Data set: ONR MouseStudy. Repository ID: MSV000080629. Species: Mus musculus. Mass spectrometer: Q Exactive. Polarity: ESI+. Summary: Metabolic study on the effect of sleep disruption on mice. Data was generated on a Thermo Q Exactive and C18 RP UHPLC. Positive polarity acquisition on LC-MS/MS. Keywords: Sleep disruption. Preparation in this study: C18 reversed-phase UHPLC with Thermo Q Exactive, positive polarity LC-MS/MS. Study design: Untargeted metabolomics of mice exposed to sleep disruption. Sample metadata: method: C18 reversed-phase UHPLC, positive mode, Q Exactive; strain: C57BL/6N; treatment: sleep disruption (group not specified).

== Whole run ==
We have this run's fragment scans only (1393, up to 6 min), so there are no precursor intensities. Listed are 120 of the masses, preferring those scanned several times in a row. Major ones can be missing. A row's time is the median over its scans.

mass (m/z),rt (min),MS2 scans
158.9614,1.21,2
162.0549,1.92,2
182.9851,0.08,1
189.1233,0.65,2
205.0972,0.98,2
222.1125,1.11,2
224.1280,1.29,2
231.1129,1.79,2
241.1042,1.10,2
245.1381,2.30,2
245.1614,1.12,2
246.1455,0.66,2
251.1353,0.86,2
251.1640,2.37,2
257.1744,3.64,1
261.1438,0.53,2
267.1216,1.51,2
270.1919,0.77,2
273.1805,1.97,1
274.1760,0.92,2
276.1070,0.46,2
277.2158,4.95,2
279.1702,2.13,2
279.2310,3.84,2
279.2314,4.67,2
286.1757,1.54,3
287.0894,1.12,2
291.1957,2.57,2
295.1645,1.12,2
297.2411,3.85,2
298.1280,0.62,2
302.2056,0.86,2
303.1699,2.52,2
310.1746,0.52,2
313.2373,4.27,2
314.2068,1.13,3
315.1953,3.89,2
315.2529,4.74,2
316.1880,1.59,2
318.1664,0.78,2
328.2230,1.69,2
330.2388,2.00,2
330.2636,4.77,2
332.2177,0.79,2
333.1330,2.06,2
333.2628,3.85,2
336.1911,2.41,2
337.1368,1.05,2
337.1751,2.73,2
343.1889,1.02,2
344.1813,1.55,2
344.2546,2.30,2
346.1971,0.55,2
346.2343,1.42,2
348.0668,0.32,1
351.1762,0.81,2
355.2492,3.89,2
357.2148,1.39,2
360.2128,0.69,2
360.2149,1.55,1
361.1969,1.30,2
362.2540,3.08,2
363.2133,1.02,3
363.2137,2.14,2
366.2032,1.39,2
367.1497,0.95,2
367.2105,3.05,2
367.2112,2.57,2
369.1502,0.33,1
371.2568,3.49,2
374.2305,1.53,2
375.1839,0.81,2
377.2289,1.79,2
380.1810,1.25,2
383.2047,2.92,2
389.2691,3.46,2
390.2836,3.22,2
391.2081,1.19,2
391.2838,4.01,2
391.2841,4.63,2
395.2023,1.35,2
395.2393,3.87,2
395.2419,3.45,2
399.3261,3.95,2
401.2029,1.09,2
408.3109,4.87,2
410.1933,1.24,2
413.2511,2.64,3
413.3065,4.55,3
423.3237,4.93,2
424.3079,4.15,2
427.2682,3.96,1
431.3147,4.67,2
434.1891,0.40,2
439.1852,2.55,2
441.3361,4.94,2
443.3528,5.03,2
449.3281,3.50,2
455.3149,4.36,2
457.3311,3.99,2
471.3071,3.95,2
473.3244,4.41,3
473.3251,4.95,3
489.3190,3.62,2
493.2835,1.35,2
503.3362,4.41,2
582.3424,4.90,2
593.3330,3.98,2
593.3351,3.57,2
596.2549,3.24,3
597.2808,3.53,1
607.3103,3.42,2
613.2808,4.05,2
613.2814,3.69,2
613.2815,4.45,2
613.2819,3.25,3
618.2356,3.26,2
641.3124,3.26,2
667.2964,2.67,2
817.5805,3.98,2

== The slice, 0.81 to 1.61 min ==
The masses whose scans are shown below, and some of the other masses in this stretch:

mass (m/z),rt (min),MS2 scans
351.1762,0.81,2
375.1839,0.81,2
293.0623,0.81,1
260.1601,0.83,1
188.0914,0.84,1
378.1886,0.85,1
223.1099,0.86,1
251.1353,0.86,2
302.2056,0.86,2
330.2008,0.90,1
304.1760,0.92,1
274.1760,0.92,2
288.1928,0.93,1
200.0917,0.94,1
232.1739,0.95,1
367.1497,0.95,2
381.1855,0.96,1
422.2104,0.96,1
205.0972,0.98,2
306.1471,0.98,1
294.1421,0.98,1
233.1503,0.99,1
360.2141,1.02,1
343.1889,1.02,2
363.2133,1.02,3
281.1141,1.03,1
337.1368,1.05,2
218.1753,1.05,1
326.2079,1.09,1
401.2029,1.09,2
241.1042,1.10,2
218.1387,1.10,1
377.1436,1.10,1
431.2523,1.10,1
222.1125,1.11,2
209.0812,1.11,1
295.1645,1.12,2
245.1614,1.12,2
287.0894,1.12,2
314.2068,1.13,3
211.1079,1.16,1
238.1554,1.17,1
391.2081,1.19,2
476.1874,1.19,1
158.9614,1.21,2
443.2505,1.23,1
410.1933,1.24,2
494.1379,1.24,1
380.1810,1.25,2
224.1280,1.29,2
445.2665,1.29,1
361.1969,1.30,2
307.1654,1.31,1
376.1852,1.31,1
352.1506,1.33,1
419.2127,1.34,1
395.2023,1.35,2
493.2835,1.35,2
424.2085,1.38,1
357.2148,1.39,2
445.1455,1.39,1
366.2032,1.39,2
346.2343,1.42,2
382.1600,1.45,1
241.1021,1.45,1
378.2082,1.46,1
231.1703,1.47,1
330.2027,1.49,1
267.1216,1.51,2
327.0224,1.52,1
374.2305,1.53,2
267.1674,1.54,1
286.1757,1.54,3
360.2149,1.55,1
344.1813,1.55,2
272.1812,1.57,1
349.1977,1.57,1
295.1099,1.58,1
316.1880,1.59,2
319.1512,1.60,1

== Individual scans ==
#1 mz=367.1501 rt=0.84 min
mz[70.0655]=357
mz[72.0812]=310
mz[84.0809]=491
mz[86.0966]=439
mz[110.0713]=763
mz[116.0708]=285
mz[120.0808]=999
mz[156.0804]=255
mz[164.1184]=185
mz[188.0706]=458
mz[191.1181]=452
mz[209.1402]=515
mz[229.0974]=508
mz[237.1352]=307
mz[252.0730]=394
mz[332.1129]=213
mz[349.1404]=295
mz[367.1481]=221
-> Tentatively 1-beta-D-Glucopyranosyl-L-tryptophan, NC(Cc1cn(C2OC(CO)C(O)C(O)C2O)c2ccccc12)C(=O)O or a related isomer (C17H22N2O7, [M+H]+). Confidence 0.68.
Candidates for C17H22N2O7 [M+H]+, with the chance of each:
- 1-beta-D-Glucopyranosyl-L-tryptophan, NC(Cc1cn(C2OC(CO)C(O)C(O)C2O)c2ccccc12)C(=O)O: 0.16
- Tryptophan 2-C-mannoside, NC(Cc1c(C2OC(CO)C(O)C(O)C2O)[nH]c2ccccc12)C(=O)O: 0.11
- something else: 0.73
Fragment ions:
- 367.1481 C17H23N2O7+ precursor
- 349.1404 C17H21N2O6+
- 332.1129 C17H18NO6+
- 252.0730 C11H12N2O5+•
- 237.1352 C13H19NO3+•
- 229.0974 C13H13N2O2+
- 209.1402 C12H19NO2+•
- 191.1181 C11H15N2O+
- 188.0706 C11H10NO2+
- 156.0804 C11H10N+
- 120.0808 C8H10N+
- 116.0708 C5H10NO2+
- 86.0966 C5H12N+
- 84.0809 C5H10N+
- 72.0812 C4H10N+
- 70.0655 C4H8N+

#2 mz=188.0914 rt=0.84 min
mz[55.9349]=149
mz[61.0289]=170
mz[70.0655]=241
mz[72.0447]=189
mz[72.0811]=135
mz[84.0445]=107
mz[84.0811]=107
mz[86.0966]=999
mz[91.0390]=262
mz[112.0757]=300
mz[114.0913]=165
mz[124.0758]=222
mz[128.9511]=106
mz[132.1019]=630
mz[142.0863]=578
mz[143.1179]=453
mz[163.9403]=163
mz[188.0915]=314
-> Ion formula C8H14NO4+; adduct and structure open. Confidence 0.98.
Fragment ions:
- 188.0915 C8H14NO4+ precursor
- 142.0863 C7H12NO2+
- 132.1019 C6H14NO2+
- 124.0758 C7H10NO+
- 114.0913 C6H12NO+
- 112.0757 C6H10NO+
- 91.0390 C3H7O3+
- 86.0966 C5H12N+
- 84.0811 C5H10N+
- 84.0445 C4H6NO+
- 72.0811 C4H10N+
- 72.0447 C3H6NO+
- 70.0655 C4H8N+
- 61.0289 C2H5O2+

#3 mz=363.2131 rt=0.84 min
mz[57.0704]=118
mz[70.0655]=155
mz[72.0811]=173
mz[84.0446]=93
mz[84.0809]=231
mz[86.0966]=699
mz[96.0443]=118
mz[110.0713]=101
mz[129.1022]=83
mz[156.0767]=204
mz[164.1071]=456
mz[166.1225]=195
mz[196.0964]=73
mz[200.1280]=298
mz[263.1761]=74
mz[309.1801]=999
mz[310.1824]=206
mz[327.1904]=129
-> C16H31N2O7+; most likely C16H30N2O7 as [M+H]+. No structure assigned. Confidence 0.95.
Fragment ions:
- 327.1904 C16H27N2O5+
- 309.1801 C16H25N2O4+
- 263.1761 C15H23N2O2+
- 200.1280 C10H18NO3+
- 196.0964 C10H14NO3+
- 166.1225 C10H16NO+
- 164.1071 C10H14NO+
- 129.1022 C6H13N2O+
- 96.0443 C5H6NO+
- 86.0966 C5H12N+
- 84.0809 C5H10N+
- 84.0446 C4H6NO+
- 72.0811 C4H10N+
- 70.0655 C4H8N+
- 57.0704 C4H9+

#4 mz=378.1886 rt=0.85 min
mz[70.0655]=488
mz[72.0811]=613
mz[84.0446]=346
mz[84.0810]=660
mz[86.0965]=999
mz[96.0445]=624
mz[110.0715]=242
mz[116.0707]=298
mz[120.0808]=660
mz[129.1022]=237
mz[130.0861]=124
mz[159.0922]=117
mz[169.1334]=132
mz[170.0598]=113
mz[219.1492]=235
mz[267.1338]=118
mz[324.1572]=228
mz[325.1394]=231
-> Losses from the precursor: 3 H2O to 324.1572. Fragments with one fitting formula: 120.0808 C8H10N+, 116.0707 C5H10NO2+, 86.0965 C5H12N+, 84.0810 C5H10N+, 84.0446 C4H6NO+, 72.0811 C4H10N+, 70.0655 C4H8N+.

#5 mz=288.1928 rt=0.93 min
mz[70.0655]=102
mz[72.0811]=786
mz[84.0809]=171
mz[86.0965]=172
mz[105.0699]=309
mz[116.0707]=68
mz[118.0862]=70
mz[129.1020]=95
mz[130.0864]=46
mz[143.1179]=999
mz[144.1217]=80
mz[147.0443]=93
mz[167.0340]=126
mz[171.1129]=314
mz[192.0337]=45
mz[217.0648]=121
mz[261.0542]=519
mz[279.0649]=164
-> Tentatively Ala-Val-Val, CC(N)C(=O)NC(C(=O)NC(C(=O)O)C(C)C)C(C)C or a related isomer (C13H25N3O4, [M+H]+). Confidence 0.58.
Fragment ions:
- 171.1129 C8H15N2O2+
- 147.0443 C9H7O2+
- 143.1179 C7H15N2O+
- 130.0864 C6H12NO2+
- 129.1020 C6H13N2O+
- 118.0862 C5H12NO2+
- 116.0707 C5H10NO2+
- 105.0699 C8H9+
- 86.0965 C5H12N+
- 84.0809 C5H10N+
- 72.0811 C4H10N+
- 70.0655 C4H8N+

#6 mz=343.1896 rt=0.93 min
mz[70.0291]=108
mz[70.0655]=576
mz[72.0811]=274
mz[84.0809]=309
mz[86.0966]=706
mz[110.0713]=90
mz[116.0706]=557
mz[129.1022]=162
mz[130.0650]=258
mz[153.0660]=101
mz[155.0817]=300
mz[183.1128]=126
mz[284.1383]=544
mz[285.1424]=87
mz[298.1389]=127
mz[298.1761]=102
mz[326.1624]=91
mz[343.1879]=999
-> C17H23N6O2+; most likely C17H22N6O2 as [M+H]+. No structure assigned. A better scan would help confirm this. Confidence 0.78.
Candidates for C17H22N6O2 [M+H]+, with the chance of each:
- NC(N)=NCCCC1NC(=O)C(Cc2c[nH]c3ccccc23)NC1=O: 0.36
- something else: 0.64
Fragment ions:
- 343.1879 C17H23N6O2+ precursor
- 326.1624 C17H20N5O2+
- 284.1383 C16H18N3O2+
- 183.1128 C9H15N2O2+
- 155.0817 C7H11N2O2+
- 153.0660 C7H9N2O2+
- 130.0650 C9H8N+
- 129.1022 C6H13N2O+
- 116.0706 C5H10NO2+
- 110.0713 C5H8N3+
- 86.0966 C5H12N+
- 84.0809 C5H10N+
- 72.0811 C4H10N+
- 70.0655 C4H8N+
- 70.0291 C3H4NO+

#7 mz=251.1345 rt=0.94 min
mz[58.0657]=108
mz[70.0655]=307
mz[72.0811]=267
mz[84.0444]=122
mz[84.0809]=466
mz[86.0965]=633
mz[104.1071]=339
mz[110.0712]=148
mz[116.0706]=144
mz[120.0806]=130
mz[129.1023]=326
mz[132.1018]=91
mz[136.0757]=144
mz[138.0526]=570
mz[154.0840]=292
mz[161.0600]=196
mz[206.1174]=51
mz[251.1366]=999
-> C11H20N2NaO3+; most likely C11H20N2O3 as [M+Na]+. No structure assigned. A better scan would help confirm this. Confidence 0.74.
Fragment ions:
- 251.1366 C11H20N2NaO3+ precursor
- 154.0840 C6H13NNaO2+
- 138.0526 C5H9NNaO2+
- 136.0757 C8H10NO+
- 132.1018 C6H14NO2+
- 129.1023 C6H13N2O+
- 120.0806 C8H10N+
- 116.0706 C5H10NO2+
- 104.1071 C5H14NO+
- 86.0965 C5H12N+
- 84.0809 C5H10N+
- 84.0444 C4H6NO+
- 72.0811 C4H10N+
- 70.0655 C4H8N+
- 58.0657 C3H8N+

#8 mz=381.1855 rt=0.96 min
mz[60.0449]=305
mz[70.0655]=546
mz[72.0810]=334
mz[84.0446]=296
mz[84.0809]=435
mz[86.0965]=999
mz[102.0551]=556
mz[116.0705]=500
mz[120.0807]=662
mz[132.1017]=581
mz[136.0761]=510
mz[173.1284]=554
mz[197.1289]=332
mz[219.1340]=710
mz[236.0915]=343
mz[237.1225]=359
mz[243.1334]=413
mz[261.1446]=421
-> C15H29N2O9+; most likely C15H28N2O9 as [M+H]+. No structure assigned. Confidence 0.97. Likely class: Carboxylic acids and derivatives.
Fragment ions:
- 261.1446 C11H21N2O5+
- 243.1334 C11H19N2O4+
- 237.1225 C12H17N2O3+
- 236.0915 C12H14NO4+
- 219.1340 C9H19N2O4+
- 197.1289 C10H17N2O2+
- 173.1284 C8H17N2O2+
- 136.0761 C8H10NO+
- 132.1017 C6H14NO2+
- 120.0807 C8H10N+
- 116.0705 C5H10NO2+
- 102.0551 C4H8NO2+
- 86.0965 C5H12N+
- 84.0809 C5H10N+
- 84.0446 C4H6NO+
- 72.0810 C4H10N+
- 70.0655 C4H8N+
- 60.0449 C2H6NO+

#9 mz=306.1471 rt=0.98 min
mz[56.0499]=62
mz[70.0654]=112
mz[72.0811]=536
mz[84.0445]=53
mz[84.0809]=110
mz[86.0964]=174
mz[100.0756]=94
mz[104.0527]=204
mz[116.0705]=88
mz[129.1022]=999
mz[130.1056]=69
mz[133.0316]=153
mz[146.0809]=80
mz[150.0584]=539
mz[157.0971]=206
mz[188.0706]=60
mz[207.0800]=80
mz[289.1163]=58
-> C12H24N3O4S+; most likely C12H23N3O4S as [M+H]+. No structure assigned. Confidence 0.98. Likely class: Carboxylic acids and derivatives.
Candidates for C12H23N3O4S [M+H]+, with the chance of each:
- Val-Gly-Met, CSCCC(NC(=O)CNC(=O)C(N)C(C)C)C(=O)O: 0.23
- Gly-Val-Met, CSCCC(NC(=O)C(NC(=O)CN)C(C)C)C(=O)O: 0.10
- something else: 0.67
Fragment ions:
- 207.0800 C7H15N2O3S+
- 157.0971 C7H13N2O2+
- 150.0584 C5H12NO2S+
- 146.0809 C6H12NO3+
- 133.0316 C5H9O2S+
- 129.1022 C6H13N2O+
- 116.0705 C5H10NO2+
- 104.0527 C4H10NS+
- 100.0756 C5H10NO+
- 86.0964 C5H12N+
- 84.0809 C5H10N+
- 84.0445 C4H6NO+
- 72.0811 C4H10N+
- 70.0654 C4H8N+
- 56.0499 C3H6N+

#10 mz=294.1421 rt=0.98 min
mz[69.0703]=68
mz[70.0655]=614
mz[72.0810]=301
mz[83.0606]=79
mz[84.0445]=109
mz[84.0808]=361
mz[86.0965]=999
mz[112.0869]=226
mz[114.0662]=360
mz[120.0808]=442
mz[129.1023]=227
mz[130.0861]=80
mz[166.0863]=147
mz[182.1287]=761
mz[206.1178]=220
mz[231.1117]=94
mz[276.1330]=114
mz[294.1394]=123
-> C14H20N3O4+; most likely C14H19N3O4 as [M+H]+. No structure assigned. Confidence 0.84. Likely class: Carboxylic acids and derivatives. A better scan would help confirm this.
Candidates for C14H19N3O4 [M+H]+, with the chance of each:
- Gln-Phe, NC(=O)CCC(N)C(=O)NC(Cc1ccccc1)C(=O)O: 0.49
- something else: 0.51
Fragment ions:
- 276.1330 C14H18N3O3+
- 231.1117 C13H15N2O2+
- 206.1178 C12H16NO2+
- 182.1287 C9H16N3O+
- 166.0863 C9H12NO2+
- 130.0861 C6H12NO2+
- 129.1023 C6H13N2O+
- 120.0808 C8H10N+
- 114.0662 C4H8N3O+
- 112.0869 C5H10N3+
- 86.0965 C5H12N+
- 84.0808 C5H10N+
- 84.0445 C4H6NO+
- 83.0606 C4H7N2+
- 72.0810 C4H10N+
- 70.0655 C4H8N+
- 69.0703 C5H9+

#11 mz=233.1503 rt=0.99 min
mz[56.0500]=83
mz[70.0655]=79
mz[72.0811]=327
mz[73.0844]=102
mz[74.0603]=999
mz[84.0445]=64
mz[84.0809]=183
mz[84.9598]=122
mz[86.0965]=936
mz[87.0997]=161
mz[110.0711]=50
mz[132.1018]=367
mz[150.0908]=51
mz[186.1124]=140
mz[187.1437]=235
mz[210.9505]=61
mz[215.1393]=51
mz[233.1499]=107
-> C10H21N2O4+; most likely C10H20N2O4 as [M+H]+. No structure assigned. Confidence 0.96. Likely class: Carboxylic acids and derivatives.
Candidates for C10H20N2O4 [M+H]+, with the chance of each:
- Threonylleucine, CC(C)CC(NC(=O)C(N)C(C)O)C(=O)O: 0.07
- Thr-Ile, CCC(C)C(NC(=O)C(N)C(C)O)C(=O)O: 0.06
- something else: 0.87
Fragment ions:
- 233.1499 C10H21N2O4+ precursor
- 215.1393 C10H19N2O3+
- 187.1437 C9H19N2O2+
- 186.1124 C9H16NO3+
- 150.0908 C9H12NO+
- 132.1018 C6H14NO2+
- 86.0965 C5H12N+
- 84.0809 C5H10N+
- 84.0445 C4H6NO+
- 74.0603 C3H8NO+
- 72.0811 C4H10N+
- 70.0655 C4H8N+
- 56.0500 C3H6N+

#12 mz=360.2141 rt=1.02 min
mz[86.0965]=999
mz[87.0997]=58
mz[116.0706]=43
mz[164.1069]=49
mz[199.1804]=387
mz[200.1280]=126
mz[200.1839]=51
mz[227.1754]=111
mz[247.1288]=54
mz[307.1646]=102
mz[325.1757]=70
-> Tentatively Leu-Leu-Asp, CC(C)CC(N)C(=O)NC(CC(C)C)C(=O)NC(CC(=O)O)C(=O)O or a related isomer (C16H29N3O6, [M+H]+). Confidence 0.51.
Candidates for C16H29N3O6 [M+H]+, with the chance of each:
- Leu-Leu-Asp, CC(C)CC(N)C(=O)NC(CC(C)C)C(=O)NC(CC(=O)O)C(=O)O: 0.30
- Leu-Ile-Asp, CCC(C)C(NC(=O)C(N)CC(C)C)C(=O)NC(CC(=O)O)C(=O)O: 0.07
- Ile-Leu-Asp, CCC(C)C(N)C(=O)NC(CC(C)C)C(=O)NC(CC(=O)O)C(=O)O: 0.05
- Ile-Ile-Asp, CCC(C)C(N)C(=O)NC(C(=O)NC(CC(=O)O)C(=O)O)C(C)CC: 0.05
- something else: 0.53
Fragment ions:
- 325.1757 C16H25N2O5+
- 307.1646 C16H23N2O4+
- 247.1288 C10H19N2O5+
- 227.1754 C12H23N2O2+
- 200.1280 C10H18NO3+
- 199.1804 C11H23N2O+
- 164.1069 C10H14NO+
- 116.0706 C5H10NO2+
- 86.0965 C5H12N+

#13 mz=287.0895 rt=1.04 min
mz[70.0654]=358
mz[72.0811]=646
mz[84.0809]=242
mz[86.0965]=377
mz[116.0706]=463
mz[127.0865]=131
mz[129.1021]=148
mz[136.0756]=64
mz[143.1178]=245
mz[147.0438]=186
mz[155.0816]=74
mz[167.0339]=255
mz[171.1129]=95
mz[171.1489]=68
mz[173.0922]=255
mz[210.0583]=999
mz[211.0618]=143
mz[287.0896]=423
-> Fragments with one fitting formula: 116.0706 C5H10NO2+, 86.0965 C5H12N+, 84.0809 C5H10N+, 72.0811 C4H10N+, 70.0654 C4H8N+.

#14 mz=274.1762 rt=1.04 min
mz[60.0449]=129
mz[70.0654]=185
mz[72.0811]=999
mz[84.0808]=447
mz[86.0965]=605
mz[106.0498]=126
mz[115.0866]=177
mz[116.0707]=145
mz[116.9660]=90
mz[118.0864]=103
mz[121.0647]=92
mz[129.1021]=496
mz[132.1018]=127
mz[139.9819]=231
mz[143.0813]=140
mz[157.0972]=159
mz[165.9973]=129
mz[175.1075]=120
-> Tentative composition C12H24N3O4+. Confidence 0.57. Likely class: Carboxylic acids and derivatives.
Candidates for C12H23N3O4 [M+H]+, with the chance of each:
- Gly-Val-Val, CC(C)C(NC(=O)C(NC(=O)CN)C(C)C)C(=O)O: 0.14
- Ala-Ala-Ile, CCC(C)C(NC(=O)C(C)NC(=O)C(C)N)C(=O)O: 0.06
- something else: 0.80
Fragment ions:
- 175.1075 C7H15N2O3+
- 157.0972 C7H13N2O2+
- 143.0813 C6H11N2O2+
- 132.1018 C6H14NO2+
- 129.1021 C6H13N2O+
- 121.0647 C8H9O+
- 118.0864 C5H12NO2+
- 116.0707 C5H10NO2+
- 115.0866 C5H11N2O+
- 106.0498 C3H8NO3+
- 86.0965 C5H12N+
- 84.0808 C5H10N+
- 72.0811 C4H10N+
- 70.0654 C4H8N+
- 60.0449 C2H6NO+

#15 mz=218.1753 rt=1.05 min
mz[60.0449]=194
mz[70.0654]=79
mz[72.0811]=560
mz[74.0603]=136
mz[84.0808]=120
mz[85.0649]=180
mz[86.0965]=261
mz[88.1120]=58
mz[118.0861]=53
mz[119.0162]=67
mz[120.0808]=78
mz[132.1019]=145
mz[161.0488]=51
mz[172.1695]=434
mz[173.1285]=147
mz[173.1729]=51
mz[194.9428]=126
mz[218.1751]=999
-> C11H24NO3+; most likely C11H23NO3 as [M+H]+. No structure assigned. Confidence 0.98. Likely class: Carboxylic acids and derivatives.
Candidates for C11H23NO3 [M+H]+, with the chance of each:
- 3-hydroxy-2-(octylamino)propanoic acid, CCCCCCCCNC(CO)C(=O)O: 0.07
- CC(C)CC(CO)NC(C(=O)O)C(C)C: 0.03
- something else: 0.90
Fragment ions:
- 218.1751 C11H24NO3+ precursor
- 172.1695 C10H22NO+
- 132.1019 C6H14NO2+
- 120.0808 C8H10N+
- 118.0861 C5H12NO2+
- 88.1120 C5H14N+
- 86.0965 C5H12N+
- 85.0649 C5H9O+
- 84.0808 C5H10N+
- 74.0603 C3H8NO+
- 72.0811 C4H10N+
- 70.0654 C4H8N+
- 60.0449 C2H6NO+

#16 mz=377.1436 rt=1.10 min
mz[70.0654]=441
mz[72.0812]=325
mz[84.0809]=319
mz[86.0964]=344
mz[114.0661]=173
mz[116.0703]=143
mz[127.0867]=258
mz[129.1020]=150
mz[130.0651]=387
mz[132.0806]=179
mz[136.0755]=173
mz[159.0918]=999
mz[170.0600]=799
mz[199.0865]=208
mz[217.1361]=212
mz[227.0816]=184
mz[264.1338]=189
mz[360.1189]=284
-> Tentatively NC(Cc1c[nH]c2ccccc12)C(=O)NCC(=O)NC(CC(=O)O)C(=O)O or a related isomer (C17H20N4O6, [M+H]+). Confidence 0.51.
Candidates for C17H20N4O6 [M+H]+, with the chance of each:
- NC(Cc1c[nH]c2ccccc12)C(=O)NCC(=O)NC(CC(=O)O)C(=O)O: 0.37
- something else: 0.63
Fragment ions:
- 360.1189 C17H18N3O6+
- 264.1338 C13H18N3O3+
- 227.0816 C13H11N2O2+
- 199.0865 C12H11N2O+
- 170.0600 C11H8NO+
- 159.0918 C10H11N2+
- 136.0755 C8H10NO+
- 132.0806 C9H10N+
- 130.0651 C9H8N+
- 129.1020 C6H13N2O+
- 127.0867 C6H11N2O+
- 116.0703 C5H10NO2+
- 114.0661 C4H8N3O+
- 86.0964 C5H12N+
- 84.0809 C5H10N+
- 72.0812 C4H10N+
- 70.0654 C4H8N+

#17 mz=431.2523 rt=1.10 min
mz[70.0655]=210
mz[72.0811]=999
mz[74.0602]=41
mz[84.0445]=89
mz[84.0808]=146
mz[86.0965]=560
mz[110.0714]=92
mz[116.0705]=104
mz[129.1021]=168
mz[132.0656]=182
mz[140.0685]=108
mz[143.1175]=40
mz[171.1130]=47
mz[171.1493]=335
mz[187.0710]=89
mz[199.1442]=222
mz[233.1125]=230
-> Tentative formulas, best first: C24H35N2O5+, score 0.14. Fragments with one fitting formula: 132.0656 C5H10NO3+, 116.0705 C5H10NO2+, 86.0965 C5H12N+, 84.0808 C5H10N+, 84.0445 C4H6NO+, 72.0811 C4H10N+, 70.0655 C4H8N+.

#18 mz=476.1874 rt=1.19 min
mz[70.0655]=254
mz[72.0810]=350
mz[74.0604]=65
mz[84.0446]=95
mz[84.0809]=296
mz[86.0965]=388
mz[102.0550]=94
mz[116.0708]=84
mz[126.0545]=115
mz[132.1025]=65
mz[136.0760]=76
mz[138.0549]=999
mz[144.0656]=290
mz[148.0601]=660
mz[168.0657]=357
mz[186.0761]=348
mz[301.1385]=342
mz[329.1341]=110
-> Level 3: C19H29N3O11 | [M+H]+ | (anNAM)-Ae or isomer | CC(=O)NC1C2OCC(O2)C(O)C1OC(C)C(=O)NC(C)C(=O)NC(CCC(=O)O)C(=O)O. Belongs to Organic acids and derivatives > Carboxylic acids and derivatives.
Fragment ions:
- 329.1341 C14H21N2O7+
- 301.1385 C13H21N2O6+
- 186.0761 C8H12NO4+
- 168.0657 C8H10NO3+
- 148.0601 C5H10NO4+
- 144.0656 C6H10NO3+
- 138.0549 C7H8NO2+
- 126.0545 C6H8NO2+
- 116.0708 C5H10NO2+
- 102.0550 C4H8NO2+
- 84.0809 C5H10N+

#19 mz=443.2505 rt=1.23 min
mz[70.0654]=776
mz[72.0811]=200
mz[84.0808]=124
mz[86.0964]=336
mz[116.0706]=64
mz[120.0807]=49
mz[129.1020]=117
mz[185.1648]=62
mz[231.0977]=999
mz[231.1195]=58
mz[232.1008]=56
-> C20H35N4O7+; most likely C20H34N4O7 as [M+H]+. No structure assigned. Confidence 0.96.
Fragment ions:
- 231.0977 C9H15N2O5+
- 185.1648 C10H21N2O+
- 129.1020 C6H13N2O+
- 120.0807 C8H10N+
- 116.0706 C5H10NO2+
- 86.0964 C5H12N+
- 84.0808 C5H10N+
- 72.0811 C4H10N+
- 70.0654 C4H8N+

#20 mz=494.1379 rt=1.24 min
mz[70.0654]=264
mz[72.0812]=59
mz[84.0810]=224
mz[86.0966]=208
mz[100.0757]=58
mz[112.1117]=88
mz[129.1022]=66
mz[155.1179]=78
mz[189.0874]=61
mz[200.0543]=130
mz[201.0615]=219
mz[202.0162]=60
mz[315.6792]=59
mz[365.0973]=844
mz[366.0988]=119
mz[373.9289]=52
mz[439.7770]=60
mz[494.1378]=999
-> [M+Na]+ of C20H21N7O7; best candidate, uncertain: 10-Formyldihydrofolate, Nc1nc2c(c(=O)[nH]1)N=C(CN(C=O)c1ccc(C(=O)NC(CCC(=O)O)C(=O)O)cc1)CN2. Confidence 0.57. Likely class: Carboxylic acids and derivatives. This ion alone may not settle the call.
Fragment ions:
- 494.1378 C20H21N7NaO7+ precursor
- 365.0973 C15H14N6NaO4+
- 201.0615 C6H9N4O4+
- 155.1179 C8H15N2O+
- 129.1022 C6H13N2O+
- 112.1117 C7H14N+
- 100.0757 C5H10NO+
- 86.0966 C5H12N+
- 84.0810 C5H10N+
- 72.0812 C4H10N+
- 70.0654 C4H8N+

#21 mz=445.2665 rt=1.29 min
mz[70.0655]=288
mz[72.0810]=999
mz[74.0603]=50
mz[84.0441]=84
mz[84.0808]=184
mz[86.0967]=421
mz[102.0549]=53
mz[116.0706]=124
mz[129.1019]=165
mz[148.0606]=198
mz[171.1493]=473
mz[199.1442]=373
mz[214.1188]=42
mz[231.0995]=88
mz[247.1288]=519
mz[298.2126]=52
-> C20H37N4O7+; most likely C20H36N4O7 as [M+H]+. No structure assigned. A better scan would help confirm this. Confidence 0.84.
Fragment ions:
- 298.2126 C15H28N3O3+
- 247.1288 C10H19N2O5+
- 214.1188 C9H16N3O3+
- 199.1442 C10H19N2O2+
- 171.1493 C9H19N2O+
- 148.0606 C5H10NO4+
- 129.1019 C6H13N2O+
- 116.0706 C5H10NO2+
- 102.0549 C4H8NO2+
- 86.0967 C5H12N+
- 84.0808 C5H10N+
- 84.0441 C4H6NO+
- 74.0603 C3H8NO+
- 72.0810 C4H10N+
- 70.0655 C4H8N+

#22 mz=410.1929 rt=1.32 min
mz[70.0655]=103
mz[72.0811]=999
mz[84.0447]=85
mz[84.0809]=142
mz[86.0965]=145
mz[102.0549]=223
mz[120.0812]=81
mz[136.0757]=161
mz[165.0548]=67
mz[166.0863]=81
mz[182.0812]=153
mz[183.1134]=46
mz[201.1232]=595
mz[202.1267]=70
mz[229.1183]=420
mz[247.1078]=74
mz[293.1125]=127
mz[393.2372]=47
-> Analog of Glu-Val-Phe (CC(C)C(NC(=O)C(N)CCC(=O)O)C(=O)NC(Cc1ccccc1)C(=O)O); mass difference +15.9949, +O. Likely C19H27N3O7, observed as [M+H]+. The formula is firmer than the structure.
Fragment ions:
- 229.1183 C10H17N2O4+
- 201.1232 C9H17N2O3+
- 183.1134 C9H15N2O2+
- 182.0812 C9H12NO3+
- 166.0863 C9H12NO2+
- 165.0548 C9H9O3+
- 136.0757 C8H10NO+
- 120.0812 C8H10N+
- 102.0549 C4H8NO2+
- 86.0965 C5H12N+
- 84.0809 C5H10N+
- 84.0447 C4H6NO+
- 72.0811 C4H10N+
- 70.0655 C4H8N+

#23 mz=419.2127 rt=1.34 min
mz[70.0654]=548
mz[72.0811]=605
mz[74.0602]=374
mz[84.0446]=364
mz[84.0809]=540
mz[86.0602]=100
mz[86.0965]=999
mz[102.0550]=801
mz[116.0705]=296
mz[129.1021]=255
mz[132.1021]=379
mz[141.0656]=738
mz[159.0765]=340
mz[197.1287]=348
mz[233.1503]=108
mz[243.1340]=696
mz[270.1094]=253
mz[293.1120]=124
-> C17H31N4O8+; most likely C17H30N4O8 as [M+H]+. No structure assigned. Confidence 0.97.
Fragment ions:
- 293.1120 C14H17N2O5+
- 270.1094 C11H16N3O5+
- 243.1340 C11H19N2O4+
- 233.1503 C10H21N2O4+
- 197.1287 C10H17N2O2+
- 159.0765 C6H11N2O3+
- 141.0656 C6H9N2O2+
- 132.1021 C6H14NO2+
- 129.1021 C6H13N2O+
- 116.0705 C5H10NO2+
- 102.0550 C4H8NO2+
- 86.0965 C5H12N+
- 86.0602 C4H8NO+
- 84.0809 C5H10N+
- 84.0446 C4H6NO+
- 74.0602 C3H8NO+
- 72.0811 C4H10N+
- 70.0654 C4H8N+

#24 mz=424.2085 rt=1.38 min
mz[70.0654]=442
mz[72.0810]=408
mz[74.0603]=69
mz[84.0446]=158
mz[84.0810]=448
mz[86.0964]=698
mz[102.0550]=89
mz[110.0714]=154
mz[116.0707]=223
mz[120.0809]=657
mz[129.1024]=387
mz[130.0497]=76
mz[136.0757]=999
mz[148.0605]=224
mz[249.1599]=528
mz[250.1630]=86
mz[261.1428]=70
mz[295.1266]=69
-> Tentatively Tyr-Leu-Glu, CC(C)CC(NC(=O)C(N)Cc1ccc(O)cc1)C(=O)NC(CCC(=O)O)C(=O)O or a related isomer (C20H29N3O7, [M+H]+). Confidence 0.52. Likely class: Polypeptides.
Candidates for C20H29N3O7 [M+H]+, with the chance of each:
- Tyr-Leu-Glu, CC(C)CC(NC(=O)C(N)Cc1ccc(O)cc1)C(=O)NC(CCC(=O)O)C(=O)O: 0.10
- Leu-Tyr-Glu, CC(C)CC(N)C(=O)NC(Cc1ccc(O)cc1)C(=O)NC(CCC(=O)O)C(=O)O: 0.04
- Tyr-Ile-Glu, CCC(C)C(NC(=O)C(N)Cc1ccc(O)cc1)C(=O)NC(CCC(=O)O)C(=O)O: 0.04
- something else: 0.82
Fragment ions:
- 261.1428 C11H21N2O5+
- 249.1599 C14H21N2O2+
- 148.0605 C5H10NO4+
- 136.0757 C8H10NO+
- 130.0497 C5H8NO3+
- 129.1024 C6H13N2O+
- 120.0809 C8H10N+
- 116.0707 C5H10NO2+
- 110.0714 C5H8N3+
- 102.0550 C4H8NO2+
- 86.0964 C5H12N+
- 84.0810 C5H10N+
- 84.0446 C4H6NO+
- 74.0603 C3H8NO+
- 72.0810 C4H10N+
- 70.0654 C4H8N+

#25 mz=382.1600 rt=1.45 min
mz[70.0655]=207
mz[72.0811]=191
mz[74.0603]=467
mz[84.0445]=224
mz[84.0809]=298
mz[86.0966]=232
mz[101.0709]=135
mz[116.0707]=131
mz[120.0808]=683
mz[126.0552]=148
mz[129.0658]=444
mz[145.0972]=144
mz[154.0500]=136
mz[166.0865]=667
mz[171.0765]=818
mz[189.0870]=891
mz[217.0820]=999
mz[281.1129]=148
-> C17H24N3O7+; most likely C17H23N3O7 as [M+H]+. No structure assigned. Confidence 0.94.
Candidates for C17H23N3O7 [M+H]+, with the chance of each:
- Asp-Thr-Phe, CC(O)C(NC(=O)C(N)CC(=O)O)C(=O)NC(Cc1ccccc1)C(=O)O: 0.09
- Ser-Glu-Phe, NC(CO)C(=O)NC(CCC(=O)O)C(=O)NC(Cc1ccccc1)C(=O)O: 0.07
- Glu-Ser-Phe, NC(CCC(=O)O)C(=O)NC(CO)C(=O)NC(Cc1ccccc1)C(=O)O: 0.04
- something else: 0.80
Fragment ions:
- 281.1129 C13H17N2O5+
- 217.0820 C8H13N2O5+
- 189.0870 C7H13N2O4+
- 171.0765 C7H11N2O3+
- 166.0865 C9H12NO2+
- 154.0500 C7H8NO3+
- 145.0972 C6H13N2O2+
- 129.0658 C5H9N2O2+
- 126.0552 C6H8NO2+
- 120.0808 C8H10N+
- 116.0707 C5H10NO2+
- 101.0709 C4H9N2O+
- 86.0966 C5H12N+
- 84.0809 C5H10N+
- 84.0445 C4H6NO+
- 74.0603 C3H8NO+
- 72.0811 C4H10N+
- 70.0655 C4H8N+

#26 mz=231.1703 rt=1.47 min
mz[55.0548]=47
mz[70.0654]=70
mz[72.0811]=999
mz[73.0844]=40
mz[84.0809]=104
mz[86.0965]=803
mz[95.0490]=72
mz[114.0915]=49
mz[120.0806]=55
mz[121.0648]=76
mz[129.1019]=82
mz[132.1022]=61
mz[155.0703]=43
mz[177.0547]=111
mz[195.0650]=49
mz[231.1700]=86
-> C11H22N2O3, [M+H]+: ValylIsoleucine or an isomer (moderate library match). C(C)(CC)C(NC(=O)C(N)C(C)C)C(=O)O. Belongs to Organic acids and derivatives / Carboxylic acids and derivatives.
Fragment ions:
- 231.1700 C11H23N2O3+ precursor
- 132.1022 C6H14NO2+
- 129.1019 C6H13N2O+
- 86.0965 C5H12N+
- 84.0809 C5H10N+
- 72.0811 C4H10N+
- 70.0654 C4H8N+
- 55.0548 C4H7+

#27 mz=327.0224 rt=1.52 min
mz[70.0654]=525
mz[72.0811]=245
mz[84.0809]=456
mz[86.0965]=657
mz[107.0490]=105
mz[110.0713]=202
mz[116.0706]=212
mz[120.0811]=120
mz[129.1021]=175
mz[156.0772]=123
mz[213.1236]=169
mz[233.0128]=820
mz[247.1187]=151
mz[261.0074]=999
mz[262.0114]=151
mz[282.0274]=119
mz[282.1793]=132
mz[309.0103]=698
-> [M+H]+ of C11H10N4O4S2; best candidate, uncertain: Hirudonucleodisulfide b, CSc1c(C(O)CO)sc2nc3[nH]c(=O)[nH]c(=O)c3nc12.

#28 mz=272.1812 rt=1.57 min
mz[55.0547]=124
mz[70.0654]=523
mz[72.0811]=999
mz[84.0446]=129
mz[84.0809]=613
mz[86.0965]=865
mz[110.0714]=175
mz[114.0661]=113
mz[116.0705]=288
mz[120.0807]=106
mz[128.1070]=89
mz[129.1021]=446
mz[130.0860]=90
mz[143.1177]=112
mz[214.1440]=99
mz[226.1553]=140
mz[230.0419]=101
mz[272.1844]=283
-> Tentative formulas, best first: C18H23FN+, score 0.12. Fragments with one fitting formula: 86.0965 C5H12N+, 84.0809 C5H10N+, 84.0446 C4H6NO+, 72.0811 C4H10N+, 70.0654 C4H8N+, 55.0547 C4H7+.

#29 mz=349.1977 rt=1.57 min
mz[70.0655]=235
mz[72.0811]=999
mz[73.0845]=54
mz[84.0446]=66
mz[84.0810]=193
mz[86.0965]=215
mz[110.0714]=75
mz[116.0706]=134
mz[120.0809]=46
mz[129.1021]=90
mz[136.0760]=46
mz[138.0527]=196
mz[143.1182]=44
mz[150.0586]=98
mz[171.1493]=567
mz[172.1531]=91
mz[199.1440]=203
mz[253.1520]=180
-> C15H30N3O4S+; most likely C15H29N3O4S as [M+H]+. No structure assigned. What was isolated is the M+1 isotope of that ion. Confidence 0.75.

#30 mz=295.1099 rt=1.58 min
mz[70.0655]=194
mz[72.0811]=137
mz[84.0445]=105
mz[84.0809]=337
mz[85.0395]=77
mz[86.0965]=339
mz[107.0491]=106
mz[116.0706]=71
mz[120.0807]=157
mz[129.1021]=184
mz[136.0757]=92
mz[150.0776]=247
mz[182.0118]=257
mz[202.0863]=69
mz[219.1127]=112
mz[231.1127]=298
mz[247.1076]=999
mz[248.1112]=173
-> Tentative composition C14H19N2O3S+. Confidence 0.68.
Candidates for C14H18N2O3S [M+H]+, with the chance of each:
- CSCCC1NC(=O)C(Cc2ccc(O)cc2)NC1=O: 0.50
- something else: 0.50
Fragment ions:
- 247.1076 C13H15N2O3+
- 231.1127 C13H15N2O2+
- 219.1127 C12H15N2O2+
- 202.0863 C12H12NO2+
- 136.0757 C8H10NO+
- 129.1021 C6H13N2O+
- 120.0807 C8H10N+
- 116.0706 C5H10NO2+
- 107.0491 C7H7O+
- 86.0965 C5H12N+
- 85.0395 C3H5N2O+
- 84.0809 C5H10N+
- 84.0445 C4H6NO+
- 72.0811 C4H10N+
- 70.0655 C4H8N+

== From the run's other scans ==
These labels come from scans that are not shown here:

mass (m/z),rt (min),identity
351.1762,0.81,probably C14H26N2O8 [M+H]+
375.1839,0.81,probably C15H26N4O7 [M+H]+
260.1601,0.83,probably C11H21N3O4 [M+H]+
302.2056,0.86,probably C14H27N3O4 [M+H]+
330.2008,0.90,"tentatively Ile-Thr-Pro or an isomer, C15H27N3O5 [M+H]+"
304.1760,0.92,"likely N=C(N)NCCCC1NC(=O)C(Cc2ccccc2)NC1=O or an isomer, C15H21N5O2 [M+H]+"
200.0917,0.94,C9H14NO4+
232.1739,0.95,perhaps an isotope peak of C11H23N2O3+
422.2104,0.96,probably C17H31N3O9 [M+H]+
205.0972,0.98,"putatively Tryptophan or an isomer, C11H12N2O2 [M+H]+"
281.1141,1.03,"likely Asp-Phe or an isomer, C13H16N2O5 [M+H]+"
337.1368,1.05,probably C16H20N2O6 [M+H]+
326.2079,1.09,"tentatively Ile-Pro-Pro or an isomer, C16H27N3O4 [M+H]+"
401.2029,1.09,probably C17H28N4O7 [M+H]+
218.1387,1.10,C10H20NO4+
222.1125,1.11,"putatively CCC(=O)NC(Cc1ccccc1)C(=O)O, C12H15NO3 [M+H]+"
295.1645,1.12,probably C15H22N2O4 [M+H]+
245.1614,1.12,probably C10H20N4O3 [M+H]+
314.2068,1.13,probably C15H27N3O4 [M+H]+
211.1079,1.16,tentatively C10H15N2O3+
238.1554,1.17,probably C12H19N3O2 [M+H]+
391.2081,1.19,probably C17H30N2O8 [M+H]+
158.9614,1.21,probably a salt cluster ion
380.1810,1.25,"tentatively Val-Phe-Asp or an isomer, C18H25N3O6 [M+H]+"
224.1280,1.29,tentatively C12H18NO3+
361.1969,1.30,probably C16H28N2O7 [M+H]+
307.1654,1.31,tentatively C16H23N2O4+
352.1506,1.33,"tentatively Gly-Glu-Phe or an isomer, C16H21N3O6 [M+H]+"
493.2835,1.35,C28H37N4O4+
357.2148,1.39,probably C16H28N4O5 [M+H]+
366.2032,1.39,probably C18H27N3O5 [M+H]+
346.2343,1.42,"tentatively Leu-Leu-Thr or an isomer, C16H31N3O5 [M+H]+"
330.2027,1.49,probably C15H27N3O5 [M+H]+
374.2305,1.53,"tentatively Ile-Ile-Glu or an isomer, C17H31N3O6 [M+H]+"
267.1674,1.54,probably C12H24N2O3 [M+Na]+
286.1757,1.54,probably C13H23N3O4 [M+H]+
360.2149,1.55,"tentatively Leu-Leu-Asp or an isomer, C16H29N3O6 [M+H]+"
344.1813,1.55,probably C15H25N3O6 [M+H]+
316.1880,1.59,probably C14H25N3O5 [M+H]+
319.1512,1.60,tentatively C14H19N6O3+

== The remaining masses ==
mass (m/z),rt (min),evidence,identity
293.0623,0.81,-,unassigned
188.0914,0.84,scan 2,C8H14NO4+
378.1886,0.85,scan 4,unassigned
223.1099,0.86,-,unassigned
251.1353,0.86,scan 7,probably C11H20N2O3 [M+Na]+
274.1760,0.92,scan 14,tentatively C12H24N3O4+
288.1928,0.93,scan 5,"tentatively Ala-Val-Val or an isomer, C13H25N3O4 [M+H]+"
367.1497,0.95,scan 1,"tentatively 1-beta-D-Glucopyranosyl-L-tryptophan or an isomer, C17H22N2O7 [M+H]+"
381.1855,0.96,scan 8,probably C15H28N2O9 [M+H]+
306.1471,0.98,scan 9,probably C12H23N3O4S [M+H]+
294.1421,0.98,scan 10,probably C14H19N3O4 [M+H]+
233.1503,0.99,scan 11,probably C10H20N2O4 [M+H]+
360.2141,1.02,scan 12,"tentatively Leu-Leu-Asp or an isomer, C16H29N3O6 [M+H]+"
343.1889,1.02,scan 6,probably C17H22N6O2 [M+H]+
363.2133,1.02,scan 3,probably C16H30N2O7 [M+H]+
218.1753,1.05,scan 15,probably C11H23NO3 [M+H]+
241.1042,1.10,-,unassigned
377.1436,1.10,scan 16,"tentatively NC(Cc1c[nH]c2ccccc12)C(=O)NCC(=O)NC(CC(=O)O)C(=O)O or an isomer, C17H20N4O6 [M+H]+"
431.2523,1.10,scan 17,unassigned
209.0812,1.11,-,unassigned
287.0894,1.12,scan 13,unassigned
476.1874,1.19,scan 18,"tentatively (anNAM)-Ae or an isomer, C19H29N3O11 [M+H]+"
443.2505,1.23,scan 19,probably C20H34N4O7 [M+H]+
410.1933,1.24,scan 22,probably C19H27N3O7 [M+H]+
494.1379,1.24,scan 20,"tentatively 10-Formyldihydrofolate, C20H21N7O7 [M+Na]+"
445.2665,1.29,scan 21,probably C20H36N4O7 [M+H]+
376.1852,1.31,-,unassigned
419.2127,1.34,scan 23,probably C17H30N4O8 [M+H]+
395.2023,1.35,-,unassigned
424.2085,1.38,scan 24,"tentatively Tyr-Leu-Glu or an isomer, C20H29N3O7 [M+H]+"
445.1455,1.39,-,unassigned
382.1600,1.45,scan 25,probably C17H23N3O7 [M+H]+
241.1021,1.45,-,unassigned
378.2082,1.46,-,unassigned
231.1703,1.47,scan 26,"tentatively ValylIsoleucine or an isomer, C11H22N2O3 [M+H]+"
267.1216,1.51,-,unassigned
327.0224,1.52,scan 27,"tentatively Hirudonucleodisulfide b, C11H10N4O4S2 [M+H]+"
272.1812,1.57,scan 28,unassigned
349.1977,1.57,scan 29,perhaps an isotope peak of C15H30N3O4S+
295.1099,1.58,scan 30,tentatively C14H19N2O3S+